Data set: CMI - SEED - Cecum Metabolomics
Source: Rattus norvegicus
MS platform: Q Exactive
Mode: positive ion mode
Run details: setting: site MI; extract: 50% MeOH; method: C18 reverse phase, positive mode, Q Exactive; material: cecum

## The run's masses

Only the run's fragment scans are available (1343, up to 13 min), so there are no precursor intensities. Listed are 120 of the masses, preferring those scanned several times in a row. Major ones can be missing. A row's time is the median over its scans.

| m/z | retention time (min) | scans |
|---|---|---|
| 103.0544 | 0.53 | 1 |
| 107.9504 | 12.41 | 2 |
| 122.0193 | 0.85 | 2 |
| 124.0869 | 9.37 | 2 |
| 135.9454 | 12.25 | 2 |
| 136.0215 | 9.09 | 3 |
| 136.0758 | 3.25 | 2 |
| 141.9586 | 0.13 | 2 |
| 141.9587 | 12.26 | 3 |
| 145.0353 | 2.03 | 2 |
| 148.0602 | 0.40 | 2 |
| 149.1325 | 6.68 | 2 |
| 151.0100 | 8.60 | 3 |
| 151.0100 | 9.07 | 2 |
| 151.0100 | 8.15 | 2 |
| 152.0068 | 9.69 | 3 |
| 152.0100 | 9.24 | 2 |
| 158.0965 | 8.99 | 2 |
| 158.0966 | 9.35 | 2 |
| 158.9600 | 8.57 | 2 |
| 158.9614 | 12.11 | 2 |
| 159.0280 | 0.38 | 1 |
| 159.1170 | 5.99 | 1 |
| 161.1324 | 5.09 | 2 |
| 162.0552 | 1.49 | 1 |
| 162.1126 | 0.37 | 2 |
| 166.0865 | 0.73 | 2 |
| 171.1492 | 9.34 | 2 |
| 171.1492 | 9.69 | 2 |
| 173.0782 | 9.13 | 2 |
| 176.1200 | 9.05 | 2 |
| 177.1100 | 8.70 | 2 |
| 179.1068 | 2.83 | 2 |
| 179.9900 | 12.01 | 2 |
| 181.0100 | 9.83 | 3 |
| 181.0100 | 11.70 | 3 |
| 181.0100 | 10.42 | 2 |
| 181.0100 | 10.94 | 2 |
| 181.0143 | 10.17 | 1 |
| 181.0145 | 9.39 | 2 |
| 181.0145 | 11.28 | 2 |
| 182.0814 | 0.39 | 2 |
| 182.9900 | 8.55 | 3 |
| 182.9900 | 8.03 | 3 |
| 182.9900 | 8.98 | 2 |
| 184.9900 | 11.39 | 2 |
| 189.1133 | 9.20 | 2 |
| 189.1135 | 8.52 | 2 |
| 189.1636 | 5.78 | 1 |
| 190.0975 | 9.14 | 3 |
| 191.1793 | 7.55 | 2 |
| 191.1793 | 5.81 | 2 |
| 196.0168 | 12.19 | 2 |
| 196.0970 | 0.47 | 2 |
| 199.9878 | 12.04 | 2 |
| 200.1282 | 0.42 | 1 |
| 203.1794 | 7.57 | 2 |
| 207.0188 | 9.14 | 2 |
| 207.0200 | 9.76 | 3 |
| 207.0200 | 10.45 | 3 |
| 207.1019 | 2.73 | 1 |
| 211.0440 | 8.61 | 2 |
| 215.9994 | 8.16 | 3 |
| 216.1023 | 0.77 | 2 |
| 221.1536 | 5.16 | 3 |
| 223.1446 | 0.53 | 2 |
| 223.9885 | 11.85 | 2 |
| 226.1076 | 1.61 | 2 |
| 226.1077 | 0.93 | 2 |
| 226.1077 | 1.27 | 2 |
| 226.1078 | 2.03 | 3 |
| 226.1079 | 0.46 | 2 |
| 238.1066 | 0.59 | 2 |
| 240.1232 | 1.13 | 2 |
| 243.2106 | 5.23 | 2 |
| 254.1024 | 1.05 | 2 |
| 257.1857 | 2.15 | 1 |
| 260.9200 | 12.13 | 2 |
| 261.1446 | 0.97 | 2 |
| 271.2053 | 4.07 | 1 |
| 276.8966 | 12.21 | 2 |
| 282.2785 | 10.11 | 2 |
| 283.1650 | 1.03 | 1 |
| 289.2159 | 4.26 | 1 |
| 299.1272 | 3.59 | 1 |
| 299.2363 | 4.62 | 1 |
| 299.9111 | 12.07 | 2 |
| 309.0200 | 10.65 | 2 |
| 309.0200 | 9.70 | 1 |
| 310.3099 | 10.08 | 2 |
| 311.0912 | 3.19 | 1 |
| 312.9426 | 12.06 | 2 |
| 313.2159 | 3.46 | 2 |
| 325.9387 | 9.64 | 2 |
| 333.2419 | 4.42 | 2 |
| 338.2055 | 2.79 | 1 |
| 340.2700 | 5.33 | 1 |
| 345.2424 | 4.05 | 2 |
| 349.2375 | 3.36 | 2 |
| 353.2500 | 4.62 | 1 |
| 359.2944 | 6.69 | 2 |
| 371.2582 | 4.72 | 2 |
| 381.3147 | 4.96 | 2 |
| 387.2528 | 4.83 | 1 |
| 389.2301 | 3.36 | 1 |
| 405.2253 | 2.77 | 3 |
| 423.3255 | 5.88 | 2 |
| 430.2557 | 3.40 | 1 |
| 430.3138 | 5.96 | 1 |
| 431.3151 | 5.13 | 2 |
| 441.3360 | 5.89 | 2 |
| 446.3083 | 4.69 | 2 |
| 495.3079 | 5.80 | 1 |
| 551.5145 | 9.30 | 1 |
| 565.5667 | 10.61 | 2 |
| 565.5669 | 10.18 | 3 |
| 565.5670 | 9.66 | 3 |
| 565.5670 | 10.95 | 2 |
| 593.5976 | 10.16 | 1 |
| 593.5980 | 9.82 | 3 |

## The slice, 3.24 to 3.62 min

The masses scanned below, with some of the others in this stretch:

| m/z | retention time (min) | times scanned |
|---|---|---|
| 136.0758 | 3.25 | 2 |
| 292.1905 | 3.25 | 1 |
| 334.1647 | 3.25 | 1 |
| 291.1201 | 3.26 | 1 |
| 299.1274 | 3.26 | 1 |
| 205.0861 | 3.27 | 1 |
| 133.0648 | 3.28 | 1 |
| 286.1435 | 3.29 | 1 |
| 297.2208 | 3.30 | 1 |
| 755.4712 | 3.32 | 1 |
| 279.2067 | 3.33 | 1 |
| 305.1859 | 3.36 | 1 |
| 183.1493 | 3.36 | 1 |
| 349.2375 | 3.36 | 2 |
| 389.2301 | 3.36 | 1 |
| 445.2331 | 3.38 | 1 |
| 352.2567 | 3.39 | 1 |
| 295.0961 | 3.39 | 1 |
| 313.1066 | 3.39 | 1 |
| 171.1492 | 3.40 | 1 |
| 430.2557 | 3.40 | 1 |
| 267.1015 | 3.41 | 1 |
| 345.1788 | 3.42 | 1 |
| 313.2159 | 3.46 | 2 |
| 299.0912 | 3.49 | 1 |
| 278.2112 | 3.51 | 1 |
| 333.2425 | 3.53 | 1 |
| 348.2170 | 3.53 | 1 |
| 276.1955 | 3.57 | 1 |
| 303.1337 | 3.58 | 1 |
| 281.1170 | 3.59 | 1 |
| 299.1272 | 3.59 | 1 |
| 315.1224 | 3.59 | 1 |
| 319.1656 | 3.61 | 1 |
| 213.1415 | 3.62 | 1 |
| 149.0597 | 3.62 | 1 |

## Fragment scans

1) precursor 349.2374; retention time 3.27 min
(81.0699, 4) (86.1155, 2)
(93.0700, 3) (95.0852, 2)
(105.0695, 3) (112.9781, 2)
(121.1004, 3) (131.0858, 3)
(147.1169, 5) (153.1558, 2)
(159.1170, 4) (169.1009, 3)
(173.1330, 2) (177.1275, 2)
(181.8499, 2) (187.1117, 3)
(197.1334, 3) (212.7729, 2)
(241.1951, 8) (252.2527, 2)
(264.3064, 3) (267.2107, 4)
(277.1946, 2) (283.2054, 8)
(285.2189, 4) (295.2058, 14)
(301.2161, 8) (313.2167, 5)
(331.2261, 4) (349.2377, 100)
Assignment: Ion formula C21H33O4+; adduct and structure open.
Fragment ions: m/z 81.0699 C6H9+ | m/z 93.0700 C7H9+ | m/z 95.0852 C7H11+ | m/z 105.0695 C8H9+ | m/z 121.1004 C9H13+ | m/z 131.0858 C10H11+ | m/z 147.1169 C11H15+ | m/z 159.1170 C12H15+ | m/z 169.1009 C13H13+ | m/z 173.1330 C13H17+ | m/z 177.1275 C12H17O+ | m/z 187.1117 C13H15O+ | m/z 241.1951 C18H25+ | m/z 267.2107 C20H27+ | m/z 277.1946 C21H25+ | m/z 283.2054 C20H27O+ | m/z 295.2058 C21H27O+ | m/z 301.2161 C20H29O2+ | m/z 313.2167 C21H29O2+ | m/z 331.2261 C21H31O3+ | m/z 349.2377 precursor

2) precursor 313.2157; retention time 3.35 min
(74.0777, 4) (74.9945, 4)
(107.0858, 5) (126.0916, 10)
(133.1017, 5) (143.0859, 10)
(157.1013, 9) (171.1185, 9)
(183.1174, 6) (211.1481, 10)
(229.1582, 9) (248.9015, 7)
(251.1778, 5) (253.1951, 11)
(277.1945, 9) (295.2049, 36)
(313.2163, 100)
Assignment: Ion formula C21H29O2+; adduct and structure open.
Possible structures for C21H28O2 [M+H]+ (probability): CC(=O)C1CCC2C3=CC=C4CC(O)CCC4(C)C3=CCC12C: 0.13 | dydrogesterone, CC(=O)C1CCC2C3C=CC4=CC(=O)CCC4(C)C3CCC12C: 0.08 | CC(=O)C1CCC2C3=CC=C4CC(=CCC(O)C4)C3CCC12C: 0.05 | something else: 0.74
Fragment ions: m/z 107.0858 C8H11+ | m/z 133.1017 C10H13+ | m/z 143.0859 C11H11+ | m/z 157.1013 C12H13+ | m/z 183.1174 C14H15+ | m/z 211.1481 C16H19+ | m/z 229.1582 C16H21O+ | m/z 253.1951 C19H25+ | m/z 277.1945 C21H25+ | m/z 295.2049 C21H27O+ | m/z 313.2163 precursor

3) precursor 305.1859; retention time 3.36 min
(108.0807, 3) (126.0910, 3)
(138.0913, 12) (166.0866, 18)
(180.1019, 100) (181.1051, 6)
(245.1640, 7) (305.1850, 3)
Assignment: Ion formula C17H25N2O3+; adduct and structure open.
Fragment ions: m/z 138.0913 C8H12NO+ | m/z 166.0866 C9H12NO2+ | m/z 180.1019 C10H14NO2+ | m/z 245.1640 C15H21N2O+ | m/z 305.1850 precursor

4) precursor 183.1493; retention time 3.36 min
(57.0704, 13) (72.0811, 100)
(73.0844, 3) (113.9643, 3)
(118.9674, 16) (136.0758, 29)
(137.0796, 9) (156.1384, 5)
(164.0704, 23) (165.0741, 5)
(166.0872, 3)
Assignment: Ion formula C10H19N2O+; adduct and structure open.
Fragment ions: m/z 57.0704 C4H9+ | m/z 72.0811 C4H10N+ | m/z 156.1384 C9H18NO+

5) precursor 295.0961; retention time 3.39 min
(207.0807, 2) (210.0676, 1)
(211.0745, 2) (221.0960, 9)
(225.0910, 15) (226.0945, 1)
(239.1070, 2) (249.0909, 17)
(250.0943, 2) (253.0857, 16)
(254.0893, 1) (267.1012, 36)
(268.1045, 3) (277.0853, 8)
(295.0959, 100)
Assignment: Ion formula C18H15O4+; adduct and structure open.
Fragment ions: m/z 207.0807 C15H11O+ | m/z 211.0745 C14H11O2+ | m/z 221.0960 C16H13O+ | m/z 225.0910 C15H13O2+ | m/z 239.1070 C16H15O2+ | m/z 249.0909 C17H13O2+ | m/z 253.0857 C16H13O3+ | m/z 267.1012 C17H15O3+ | m/z 277.0853 C18H13O3+ | m/z 295.0959 precursor

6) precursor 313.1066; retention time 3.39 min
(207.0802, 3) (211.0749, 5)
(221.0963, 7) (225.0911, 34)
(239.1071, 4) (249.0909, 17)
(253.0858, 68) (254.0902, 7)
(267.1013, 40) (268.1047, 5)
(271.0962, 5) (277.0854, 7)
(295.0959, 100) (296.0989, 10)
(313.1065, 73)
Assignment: C18H17O5+; most likely C18H16O5 as [M+H]+. No structure assigned.
Fragment ions: m/z 211.0749 C14H11O2+ | m/z 221.0963 C16H13O+ | m/z 225.0911 C15H13O2+ | m/z 239.1071 C16H15O2+ | m/z 249.0909 C17H13O2+ | m/z 253.0858 C16H13O3+ | m/z 267.1013 C17H15O3+ | m/z 271.0962 C16H15O4+ | m/z 277.0854 C18H13O3+ | m/z 295.0959 C18H15O4+ | m/z 313.1065 precursor

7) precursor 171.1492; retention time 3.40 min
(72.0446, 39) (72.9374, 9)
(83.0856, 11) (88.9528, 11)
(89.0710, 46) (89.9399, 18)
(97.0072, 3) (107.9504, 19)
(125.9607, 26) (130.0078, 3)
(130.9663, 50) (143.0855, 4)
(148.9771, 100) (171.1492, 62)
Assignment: Tentative composition C9H19N2O+. Much of the strong signal is not assigned to this ion.

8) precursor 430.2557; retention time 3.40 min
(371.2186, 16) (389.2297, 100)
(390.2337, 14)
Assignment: Tentative composition C23H37NNaO5+. Another ion of the same compound would help confirm this.
Fragment ions: m/z 371.2186 C21H32NaO4+ | m/z 389.2297 C21H34NaO5+

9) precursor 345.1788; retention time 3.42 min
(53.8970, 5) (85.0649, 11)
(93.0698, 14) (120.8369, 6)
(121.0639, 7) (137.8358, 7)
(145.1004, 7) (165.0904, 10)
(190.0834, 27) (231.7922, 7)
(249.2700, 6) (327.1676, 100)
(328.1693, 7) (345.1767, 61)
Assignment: Tentative composition C17H26N2NaO4+. This scan alone may not settle the call.
Fragment ions: m/z 85.0649 C5H9O+ | m/z 93.0698 C7H9+ | m/z 121.0639 C8H9O+ | m/z 145.1004 C11H13+ | m/z 165.0904 C10H13O2+ | m/z 190.0834 C9H13NNaO2+ | m/z 327.1676 C17H24N2NaO3+ | m/z 345.1767 precursor

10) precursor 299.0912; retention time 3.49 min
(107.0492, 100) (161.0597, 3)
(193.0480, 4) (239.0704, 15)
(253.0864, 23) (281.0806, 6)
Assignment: Ion formula C17H15O5+; adduct and structure open.
Fragment ions: m/z 107.0492 C7H7O+ | m/z 239.0704 C15H11O3+ | m/z 253.0864 C16H13O3+ | m/z 281.0806 C17H13O4+

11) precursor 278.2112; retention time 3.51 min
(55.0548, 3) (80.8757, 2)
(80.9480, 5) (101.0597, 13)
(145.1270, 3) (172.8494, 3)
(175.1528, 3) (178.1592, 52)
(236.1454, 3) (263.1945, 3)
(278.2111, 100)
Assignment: Ion formula C17H28NO2+; adduct and structure open.
Fragment ions: m/z 55.0548 C4H7+ | m/z 101.0597 C5H9O2+ | m/z 178.1592 C12H20N+ | m/z 278.2111 precursor

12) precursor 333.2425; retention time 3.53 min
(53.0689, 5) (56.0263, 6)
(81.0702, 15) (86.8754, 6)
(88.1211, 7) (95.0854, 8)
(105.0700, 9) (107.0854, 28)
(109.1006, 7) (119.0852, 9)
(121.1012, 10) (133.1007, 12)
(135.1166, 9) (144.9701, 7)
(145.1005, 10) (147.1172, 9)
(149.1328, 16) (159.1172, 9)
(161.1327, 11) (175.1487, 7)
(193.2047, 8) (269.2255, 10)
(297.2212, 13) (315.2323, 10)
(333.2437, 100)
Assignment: C21H33O3+; most likely C21H32O3 as [M+H]+. No structure assigned.
Fragment ions: m/z 81.0702 C6H9+ | m/z 95.0854 C7H11+ | m/z 105.0700 C8H9+ | m/z 107.0854 C8H11+ | m/z 109.1006 C8H13+ | m/z 119.0852 C9H11+ | m/z 121.1012 C9H13+ | m/z 133.1007 C10H13+ | m/z 135.1166 C10H15+ | m/z 145.1005 C11H13+ | m/z 147.1172 C11H15+ | m/z 149.1328 C11H17+ | m/z 159.1172 C12H15+ | m/z 161.1327 C12H17+ | m/z 175.1487 C13H19+ | m/z 269.2255 C20H29+ | m/z 297.2212 C21H29O+ | m/z 315.2323 C21H31O2+ | m/z 333.2437 precursor

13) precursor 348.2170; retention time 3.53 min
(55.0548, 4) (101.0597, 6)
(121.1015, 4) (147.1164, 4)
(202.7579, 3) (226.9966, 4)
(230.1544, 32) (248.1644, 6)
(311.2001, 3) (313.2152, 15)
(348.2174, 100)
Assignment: Ion formula C20H30NO4+; adduct and structure open.
Fragment ions: m/z 55.0548 C4H7+ | m/z 101.0597 C5H9O2+ | m/z 121.1015 C9H13+ | m/z 147.1164 C11H15+ | m/z 230.1544 C15H20NO+ | m/z 248.1644 C15H22NO2+ | m/z 348.2174 precursor

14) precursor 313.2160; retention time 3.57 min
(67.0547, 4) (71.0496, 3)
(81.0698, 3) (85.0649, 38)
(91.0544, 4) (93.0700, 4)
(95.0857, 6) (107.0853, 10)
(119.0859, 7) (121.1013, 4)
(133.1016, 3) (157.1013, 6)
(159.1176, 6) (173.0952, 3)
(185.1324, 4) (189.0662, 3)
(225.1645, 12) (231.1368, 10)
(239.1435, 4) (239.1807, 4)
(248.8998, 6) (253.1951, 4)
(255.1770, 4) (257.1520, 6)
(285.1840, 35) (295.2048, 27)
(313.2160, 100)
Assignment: Ion formula C21H29O2+; adduct and structure open. Class: Steroids and steroid derivatives.
Fragment ions: m/z 67.0547 C5H7+ | m/z 71.0496 C4H7O+ | m/z 81.0698 C6H9+ | m/z 85.0649 C5H9O+ | m/z 91.0544 C7H7+ | m/z 93.0700 C7H9+ | m/z 95.0857 C7H11+ | m/z 107.0853 C8H11+ | m/z 119.0859 C9H11+ | m/z 121.1013 C9H13+ | m/z 133.1016 C10H13+ | m/z 157.1013 C12H13+ | m/z 159.1176 C12H15+ | m/z 173.0952 C12H13O+ | m/z 185.1324 C14H17+ | m/z 225.1645 C17H21+ | m/z 239.1435 C17H19O+ | m/z 253.1951 C19H25+ | m/z 285.1840 C19H25O2+ | m/z 295.2048 C21H27O+ | m/z 313.2160 precursor

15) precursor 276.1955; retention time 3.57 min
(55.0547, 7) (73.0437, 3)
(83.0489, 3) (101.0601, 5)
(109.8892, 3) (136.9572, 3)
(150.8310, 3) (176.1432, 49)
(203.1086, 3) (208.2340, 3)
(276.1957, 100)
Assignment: Ion formula C17H26NO2+; adduct and structure open.
Fragment ions: m/z 55.0547 C4H7+ | m/z 83.0489 C5H7O+ | m/z 101.0601 C5H9O2+ | m/z 176.1432 C12H18N+ | m/z 276.1957 precursor

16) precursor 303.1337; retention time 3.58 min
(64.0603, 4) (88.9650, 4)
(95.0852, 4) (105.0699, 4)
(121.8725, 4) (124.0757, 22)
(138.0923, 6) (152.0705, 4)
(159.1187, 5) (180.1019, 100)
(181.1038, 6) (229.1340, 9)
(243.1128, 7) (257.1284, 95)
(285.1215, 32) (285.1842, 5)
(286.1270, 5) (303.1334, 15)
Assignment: C16H19N2O4+; most likely C16H18N2O4 as [M+H]+. No structure assigned.
Possible structures for C16H18N2O4 [M+H]+ (probability): C=CC1=C(C)C(=CC2=C(C)C(CCC(=O)O)C(=O)N2)NC1=O: 0.17 | something else: 0.83
Fragment ions: m/z 105.0699 C8H9+ | m/z 124.0757 C7H10NO+ | m/z 138.0923 C8H12NO+ | m/z 152.0705 C8H10NO2+ | m/z 180.1019 C10H14NO2+ | m/z 229.1340 C14H17N2O+ | m/z 243.1128 C14H15N2O2+ | m/z 257.1284 C15H17N2O2+ | m/z 303.1334 precursor

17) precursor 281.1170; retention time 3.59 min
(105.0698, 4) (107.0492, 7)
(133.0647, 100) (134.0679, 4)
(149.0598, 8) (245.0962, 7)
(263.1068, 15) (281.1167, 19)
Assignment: Ion formula C18H17O3+; adduct and structure open. Class: Furanoid lignans.
Fragment ions: m/z 107.0492 C7H7O+ | m/z 133.0647 C9H9O+ | m/z 149.0598 C9H9O2+ | m/z 245.0962 C18H13O+ | m/z 263.1068 C18H15O2+ | m/z 281.1167 precursor

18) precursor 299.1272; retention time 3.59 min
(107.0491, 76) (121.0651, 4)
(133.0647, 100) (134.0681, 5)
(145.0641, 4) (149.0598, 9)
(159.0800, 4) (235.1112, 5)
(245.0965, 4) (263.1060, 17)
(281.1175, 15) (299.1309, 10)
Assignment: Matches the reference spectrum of Enterolactone. Formula C18H18O4, ion [M+H]+, structure O=C1OCC(Cc2cccc(O)c2)C1Cc1cccc(O)c1.
Fragment ions: m/z 107.0491 C7H7O+ | m/z 121.0651 C8H9O+ | m/z 133.0647 C9H9O+ | m/z 145.0641 C10H9O+ | m/z 149.0598 C9H9O2+ | m/z 159.0800 C11H11O+ | m/z 235.1112 C17H15O+ | m/z 245.0965 C18H13O+ | m/z 263.1060 C18H15O2+ | m/z 281.1175 C18H17O3+ | m/z 299.1309 precursor

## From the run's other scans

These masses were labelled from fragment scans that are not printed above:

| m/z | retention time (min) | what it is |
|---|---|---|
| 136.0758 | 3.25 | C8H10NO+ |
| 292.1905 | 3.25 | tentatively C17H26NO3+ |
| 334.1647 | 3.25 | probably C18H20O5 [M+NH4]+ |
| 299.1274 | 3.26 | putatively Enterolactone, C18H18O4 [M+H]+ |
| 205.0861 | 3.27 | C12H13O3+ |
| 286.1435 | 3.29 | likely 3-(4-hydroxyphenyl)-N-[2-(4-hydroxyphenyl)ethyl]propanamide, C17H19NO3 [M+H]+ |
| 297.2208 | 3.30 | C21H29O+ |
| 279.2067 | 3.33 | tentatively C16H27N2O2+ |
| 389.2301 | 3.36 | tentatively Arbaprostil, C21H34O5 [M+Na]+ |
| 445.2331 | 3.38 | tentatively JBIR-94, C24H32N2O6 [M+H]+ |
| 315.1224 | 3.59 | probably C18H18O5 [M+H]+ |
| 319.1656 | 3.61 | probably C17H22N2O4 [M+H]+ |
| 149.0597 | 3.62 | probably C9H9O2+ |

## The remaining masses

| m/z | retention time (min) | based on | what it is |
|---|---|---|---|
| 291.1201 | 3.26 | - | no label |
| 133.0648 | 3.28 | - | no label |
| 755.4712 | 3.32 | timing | probably [2M+Na]+ of the molecule that gives 389.2301 (tentatively Arbaprostil) |
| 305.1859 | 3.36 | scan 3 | C17H25N2O3+ |
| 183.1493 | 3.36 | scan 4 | C10H19N2O+ |
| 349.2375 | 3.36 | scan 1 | C21H33O4+ |
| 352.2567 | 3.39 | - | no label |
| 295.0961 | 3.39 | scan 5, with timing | probably [M+H-H2O]+ of the molecule that gives 313.1066 (C18H16O5) |
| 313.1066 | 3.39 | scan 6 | probably C18H16O5 [M+H]+ |
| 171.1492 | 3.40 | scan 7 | tentatively C9H19N2O+ (the spectrum may be mixed) |
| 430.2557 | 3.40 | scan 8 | tentatively C23H37NNaO5+ |
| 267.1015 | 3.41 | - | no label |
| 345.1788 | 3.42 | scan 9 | tentatively C17H26N2NaO4+ |
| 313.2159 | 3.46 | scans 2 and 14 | C21H29O2+ |
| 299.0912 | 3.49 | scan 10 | C17H15O5+ |
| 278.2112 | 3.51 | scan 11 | C17H28NO2+ |
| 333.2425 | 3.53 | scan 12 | probably C21H32O3 [M+H]+ |
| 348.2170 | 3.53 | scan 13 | C20H30NO4+ |
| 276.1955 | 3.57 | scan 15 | C17H26NO2+ |
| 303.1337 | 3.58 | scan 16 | probably C16H18N2O4 [M+H]+ |
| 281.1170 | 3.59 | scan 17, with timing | probably [M+H-H2O]+ of the molecule that gives 299.1272 (putatively Enterolactone) |
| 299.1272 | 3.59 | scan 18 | putatively Enterolactone, C18H18O4 [M+H]+ |
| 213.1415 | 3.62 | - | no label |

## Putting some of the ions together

- At 3.36 min, 2 masses probably come from one molecule, tentatively Arbaprostil (C21H34O5): 389.2301 [M+Na]+ and 755.4712 [2M+Na]+.
- At 3.39 min, 2 masses probably come from one molecule, C18H16O5: 313.1066 [M+H]+ and 295.0961 [M+H-H2O]+.
- At 3.59 min, 2 masses probably come from one molecule, putatively Enterolactone (C18H18O4): 299.1272 [M+H]+ and 281.1170 [M+H-H2O]+.